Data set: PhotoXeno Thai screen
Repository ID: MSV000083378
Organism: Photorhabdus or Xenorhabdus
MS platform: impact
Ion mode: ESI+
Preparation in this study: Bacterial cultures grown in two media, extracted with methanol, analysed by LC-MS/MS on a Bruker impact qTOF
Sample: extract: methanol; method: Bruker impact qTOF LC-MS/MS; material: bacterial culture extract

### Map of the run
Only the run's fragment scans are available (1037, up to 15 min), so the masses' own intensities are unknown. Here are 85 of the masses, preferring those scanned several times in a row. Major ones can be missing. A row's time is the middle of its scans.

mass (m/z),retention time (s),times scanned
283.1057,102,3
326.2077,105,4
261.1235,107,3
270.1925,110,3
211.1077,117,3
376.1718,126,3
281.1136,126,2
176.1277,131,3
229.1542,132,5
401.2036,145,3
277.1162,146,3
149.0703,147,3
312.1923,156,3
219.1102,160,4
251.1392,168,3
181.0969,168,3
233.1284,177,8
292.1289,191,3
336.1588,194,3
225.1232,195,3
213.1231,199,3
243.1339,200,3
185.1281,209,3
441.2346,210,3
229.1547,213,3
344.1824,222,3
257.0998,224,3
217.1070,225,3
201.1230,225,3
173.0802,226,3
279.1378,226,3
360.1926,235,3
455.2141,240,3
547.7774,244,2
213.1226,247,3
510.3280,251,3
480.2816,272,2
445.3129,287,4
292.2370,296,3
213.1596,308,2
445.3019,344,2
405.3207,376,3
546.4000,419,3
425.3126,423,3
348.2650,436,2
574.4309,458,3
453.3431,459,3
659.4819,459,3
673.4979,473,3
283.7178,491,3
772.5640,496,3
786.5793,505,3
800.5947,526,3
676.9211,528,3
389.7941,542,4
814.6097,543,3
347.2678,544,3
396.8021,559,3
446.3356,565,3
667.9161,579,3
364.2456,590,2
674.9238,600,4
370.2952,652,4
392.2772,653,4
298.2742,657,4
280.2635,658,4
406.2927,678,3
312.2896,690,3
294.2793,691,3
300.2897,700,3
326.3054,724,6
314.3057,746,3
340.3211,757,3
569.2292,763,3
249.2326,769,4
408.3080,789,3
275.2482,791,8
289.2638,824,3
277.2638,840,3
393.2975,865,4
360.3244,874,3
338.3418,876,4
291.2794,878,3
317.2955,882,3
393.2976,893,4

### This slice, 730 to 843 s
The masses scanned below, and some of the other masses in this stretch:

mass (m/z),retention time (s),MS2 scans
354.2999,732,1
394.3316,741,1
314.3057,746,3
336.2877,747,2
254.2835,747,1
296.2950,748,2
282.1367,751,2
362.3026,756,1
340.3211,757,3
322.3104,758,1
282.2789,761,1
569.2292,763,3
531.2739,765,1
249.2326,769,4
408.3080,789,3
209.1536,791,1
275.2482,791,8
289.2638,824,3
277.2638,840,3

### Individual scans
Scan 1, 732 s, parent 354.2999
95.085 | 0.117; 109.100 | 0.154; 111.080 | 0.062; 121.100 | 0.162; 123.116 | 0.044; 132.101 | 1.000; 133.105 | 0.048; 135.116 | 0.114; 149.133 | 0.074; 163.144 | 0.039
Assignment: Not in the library, but it fragments like FA 15:1 amide of valine offset by +14.0157 = +CH2. Ion C21H40NO3+, neutral C21H39NO3. Likely change: one more CH2 (methylated form or homolog). The formula is firmer than the structure.
Peak formulas, by exact mass:
- 95.085 = C7H11+
- 109.100 = C8H13+
- 111.080 = C7H11O+
- 121.100 = C9H13+
- 123.116 = C9H15+
- 132.101 = C6H14NO2+
- 135.116 = C10H15+
- 149.133 = C11H17+

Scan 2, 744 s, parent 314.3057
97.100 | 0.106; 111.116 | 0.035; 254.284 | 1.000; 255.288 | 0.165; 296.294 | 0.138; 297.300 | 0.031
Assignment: Ion C19H40NO2+, likely [M+H]+ of C19H39NO2; structure open. Estimated probability 0.99. Likely class: Carboxylic acids and derivatives.
Ranked candidates for C19H39NO2 [M+H]+:
- CCCCCCCCCCCCCCC(O)C(C)NC(C)=O (in silico), p=0.10
- something else, p=0.90
Peak formulas, by exact mass:
- 97.100 = C7H13+
- 254.284 = C17H36N+ (loss of C2H4O2)
- 296.294 = C19H38NO+ (loss of H2O)

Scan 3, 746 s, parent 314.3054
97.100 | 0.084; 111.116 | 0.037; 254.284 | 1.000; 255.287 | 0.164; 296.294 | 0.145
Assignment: Ion C19H40NO2+, likely [M+H]+ of C19H39NO2; structure open. Estimated probability 0.99. Likely class: Carboxylic acids and derivatives.
Ranked candidates for C19H39NO2 [M+H]+:
- CCCCCCCCCCCCCCC(O)C(C)NC(C)=O (in silico), p=0.10
- something else, p=0.90
Peak formulas, by exact mass:
- 97.100 = C7H13+
- 254.284 = C17H36N+ (loss of C2H4O2)
- 296.294 = C19H38NO+ (loss of H2O)

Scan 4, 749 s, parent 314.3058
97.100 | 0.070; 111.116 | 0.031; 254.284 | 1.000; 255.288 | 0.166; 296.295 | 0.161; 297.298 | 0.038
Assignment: Ion C19H40NO2+, likely [M+H]+ of C19H39NO2; structure open. Estimated probability 0.99. Likely class: Carboxylic acids and derivatives.
Ranked candidates for C19H39NO2 [M+H]+:
- CCCCCCCCCCCCCCC(O)C(C)NC(C)=O (in silico), p=0.10
- something else, p=0.90
Peak formulas, by exact mass:
- 97.100 = C7H13+
- 254.284 = C17H36N+ (loss of C2H4O2)
- 296.295 = C19H38NO+ (loss of H2O)

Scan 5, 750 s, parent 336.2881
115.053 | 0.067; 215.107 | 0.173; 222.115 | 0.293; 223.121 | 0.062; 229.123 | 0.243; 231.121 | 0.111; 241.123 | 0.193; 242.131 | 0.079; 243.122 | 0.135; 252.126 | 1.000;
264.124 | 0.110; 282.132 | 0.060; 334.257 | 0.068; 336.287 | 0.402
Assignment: Comes out with scan 2, and together they fit one molecule, C19H39NO2, as [M+H]+ there and [M+Na]+ here. So this ion is probably C19H39NNaO2+.

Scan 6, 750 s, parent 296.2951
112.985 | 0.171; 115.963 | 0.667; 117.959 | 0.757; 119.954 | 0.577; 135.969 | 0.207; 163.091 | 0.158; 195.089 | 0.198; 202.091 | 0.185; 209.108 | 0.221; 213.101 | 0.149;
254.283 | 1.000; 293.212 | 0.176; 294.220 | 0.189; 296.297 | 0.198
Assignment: Comes out with scan 2, and together they fit one molecule, C19H39NO2, as [M+H]+ there and [M+H-H2O]+ here. Without that clue: Mass differences fit C2H2O to 254.283. Formula: undetermined. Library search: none.

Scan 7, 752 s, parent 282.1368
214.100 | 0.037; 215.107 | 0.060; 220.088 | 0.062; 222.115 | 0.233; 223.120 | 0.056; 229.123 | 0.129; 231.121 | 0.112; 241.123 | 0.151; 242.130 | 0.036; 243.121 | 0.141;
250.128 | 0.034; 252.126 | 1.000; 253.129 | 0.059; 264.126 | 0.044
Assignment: Mass differences fit CH2O to 252.126, C2H4O2 to 222.115. Formula: undetermined. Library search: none.

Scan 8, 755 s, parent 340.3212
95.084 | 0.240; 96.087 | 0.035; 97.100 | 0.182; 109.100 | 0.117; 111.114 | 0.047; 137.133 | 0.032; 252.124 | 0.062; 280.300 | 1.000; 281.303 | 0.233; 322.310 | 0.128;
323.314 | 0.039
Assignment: Ion C21H42NO2+, likely [M+H]+ of C21H41NO2; structure open. Estimated probability 0.96.
Peak formulas, by exact mass:
- 95.084 = C7H11+
- 97.100 = C7H13+
- 109.100 = C8H13+
- 111.114 = C8H15+
- 280.300 = C19H38N+ (loss of C2H4O2)
- 322.310 = C21H40NO+ (loss of H2O)

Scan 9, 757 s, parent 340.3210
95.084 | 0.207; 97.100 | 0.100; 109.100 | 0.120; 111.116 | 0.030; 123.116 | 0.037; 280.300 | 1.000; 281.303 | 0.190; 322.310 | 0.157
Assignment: Ion C21H42NO2+, likely [M+H]+ of C21H41NO2; structure open. Estimated probability 0.97.
Peak formulas, by exact mass:
- 95.084 = C7H11+
- 97.100 = C7H13+
- 109.100 = C8H13+
- 280.300 = C19H38N+ (loss of C2H4O2)
- 322.310 = C21H40NO+ (loss of H2O)

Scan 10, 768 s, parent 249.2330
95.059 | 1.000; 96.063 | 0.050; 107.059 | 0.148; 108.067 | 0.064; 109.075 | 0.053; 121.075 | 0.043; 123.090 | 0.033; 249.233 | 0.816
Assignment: Ranked ion formulas (unconfirmed): C16H29N2+, score 0.59. The first would be C16H28N2 as [M+H]+. Under C16H29N2+: assigned ions: 121.075 C7H9N2+, 109.075 C6H9N2+, 107.059 C6H7N2+, 95.059 C5H7N2+. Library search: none.

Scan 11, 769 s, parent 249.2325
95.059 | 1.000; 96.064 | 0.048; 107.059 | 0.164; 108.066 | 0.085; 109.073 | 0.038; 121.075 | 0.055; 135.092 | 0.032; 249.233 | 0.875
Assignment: Ranked ion formulas (unconfirmed): C16H29N2+, score 0.76. The first would be C16H28N2 as [M+H]+. Under C16H29N2+: assigned product ions: 121.075 C7H9N2+, 107.059 C6H7N2+, 95.059 C5H7N2+. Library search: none.

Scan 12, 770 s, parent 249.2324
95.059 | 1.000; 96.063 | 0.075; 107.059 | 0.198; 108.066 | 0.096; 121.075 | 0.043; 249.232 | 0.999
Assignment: Ranked ion formulas (unconfirmed): C16H29N2+, score 0.81. The first would be C16H28N2 as [M+H]+. Under C16H29N2+: fragment formulas: 121.075 C7H9N2+, 107.059 C6H7N2+, 95.059 C5H7N2+. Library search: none.

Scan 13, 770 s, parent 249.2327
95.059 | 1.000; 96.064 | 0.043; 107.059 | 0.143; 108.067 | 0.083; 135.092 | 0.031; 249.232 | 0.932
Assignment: Ranked ion formulas (unconfirmed): C16H29N2+, score 0.65. The first would be C16H28N2 as [M+H]+. Under C16H29N2+: peaks explained: 107.059 C6H7N2+, 95.059 C5H7N2+. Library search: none.

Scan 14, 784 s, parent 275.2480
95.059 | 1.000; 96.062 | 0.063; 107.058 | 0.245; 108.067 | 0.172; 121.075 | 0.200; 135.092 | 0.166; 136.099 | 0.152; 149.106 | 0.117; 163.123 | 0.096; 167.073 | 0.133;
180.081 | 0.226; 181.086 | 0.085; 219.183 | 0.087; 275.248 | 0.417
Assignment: Tentative composition C18H31N2+. Estimated probability 0.82.
Peak formulas, by exact mass:
- 95.059 = C5H7N2+
- 107.058 = C6H7N2+
- 121.075 = C7H9N2+
- 135.092 = C8H11N2+
- 149.106 = C9H13N2+
- 163.123 = C10H15N2+
- 219.183 = C14H23N2+ (loss of C4H8)
- 275.248 = C18H31N2+ (precursor)

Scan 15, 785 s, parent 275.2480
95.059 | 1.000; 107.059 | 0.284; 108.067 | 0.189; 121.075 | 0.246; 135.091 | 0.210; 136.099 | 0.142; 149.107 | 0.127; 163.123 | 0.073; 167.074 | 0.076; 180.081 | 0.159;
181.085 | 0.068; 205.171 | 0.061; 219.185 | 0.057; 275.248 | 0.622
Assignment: Tentative composition C18H31N2+. Estimated probability 0.82.
Peak formulas, by exact mass:
- 95.059 = C5H7N2+
- 107.059 = C6H7N2+
- 121.075 = C7H9N2+
- 135.091 = C8H11N2+
- 149.107 = C9H13N2+
- 163.123 = C10H15N2+
- 205.171 = C13H21N2+ (loss of C5H10)
- 219.185 = C14H23N2+ (loss of C4H8)
- 275.248 = C18H31N2+ (precursor)

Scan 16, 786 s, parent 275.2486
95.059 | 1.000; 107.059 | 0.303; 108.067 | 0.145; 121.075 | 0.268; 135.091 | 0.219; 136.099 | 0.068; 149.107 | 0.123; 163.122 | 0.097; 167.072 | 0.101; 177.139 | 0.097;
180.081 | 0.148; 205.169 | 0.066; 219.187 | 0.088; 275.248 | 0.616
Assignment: Tentative composition C18H31N2+. Estimated probability 0.82.
Peak formulas, by exact mass:
- 95.059 = C5H7N2+
- 107.059 = C6H7N2+
- 121.075 = C7H9N2+
- 135.091 = C8H11N2+
- 149.107 = C9H13N2+
- 163.122 = C10H15N2+
- 177.139 = C11H17N2+ (loss of C7H14)
- 205.169 = C13H21N2+ (loss of C5H10)
- 219.187 = C14H23N2+ (loss of C4H8)
- 275.248 = C18H31N2+ (precursor)

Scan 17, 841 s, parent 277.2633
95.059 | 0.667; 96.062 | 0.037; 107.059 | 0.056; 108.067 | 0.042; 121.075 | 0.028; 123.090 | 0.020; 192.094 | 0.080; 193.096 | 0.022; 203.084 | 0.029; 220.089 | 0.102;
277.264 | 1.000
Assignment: Ranked ion formulas (unconfirmed): C18H33N2+, score 0.22. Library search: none.

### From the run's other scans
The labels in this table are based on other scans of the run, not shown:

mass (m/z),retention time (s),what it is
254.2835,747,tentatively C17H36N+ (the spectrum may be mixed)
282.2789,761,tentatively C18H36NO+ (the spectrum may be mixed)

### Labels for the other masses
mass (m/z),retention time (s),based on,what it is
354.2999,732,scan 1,C21H40NO3+
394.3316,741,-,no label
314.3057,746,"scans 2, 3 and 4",probably C19H39NO2 [M+H]+
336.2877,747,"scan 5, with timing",probably [M+Na]+ of the molecule that gives 314.3057 (C19H39NO2)
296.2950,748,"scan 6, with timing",probably [M+H-H2O]+ of the molecule that gives 314.3057 (C19H39NO2)
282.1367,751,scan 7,no label
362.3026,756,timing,probably [M+Na]+ of the molecule that gives 340.3211 (C21H41NO2)
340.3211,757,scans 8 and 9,probably C21H41NO2 [M+H]+
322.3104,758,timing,probably [M+H-H2O]+ of the molecule that gives 340.3211 (C21H41NO2)
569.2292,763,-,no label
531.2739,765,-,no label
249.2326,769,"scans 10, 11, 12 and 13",no label
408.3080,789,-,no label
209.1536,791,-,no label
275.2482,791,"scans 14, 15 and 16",tentatively C18H31N2+
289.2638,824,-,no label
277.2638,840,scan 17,no label

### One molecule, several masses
- At 746 s, 3 masses probably come from one molecule, C19H39NO2: 314.3057 [M+H]+, 336.2877 [M+Na]+ and 296.2950 [M+H-H2O]+.
- At 757 s, 3 masses probably come from one molecule, C21H41NO2: 340.3211 [M+H]+, 362.3026 [M+Na]+ and 322.3104 [M+H-H2O]+.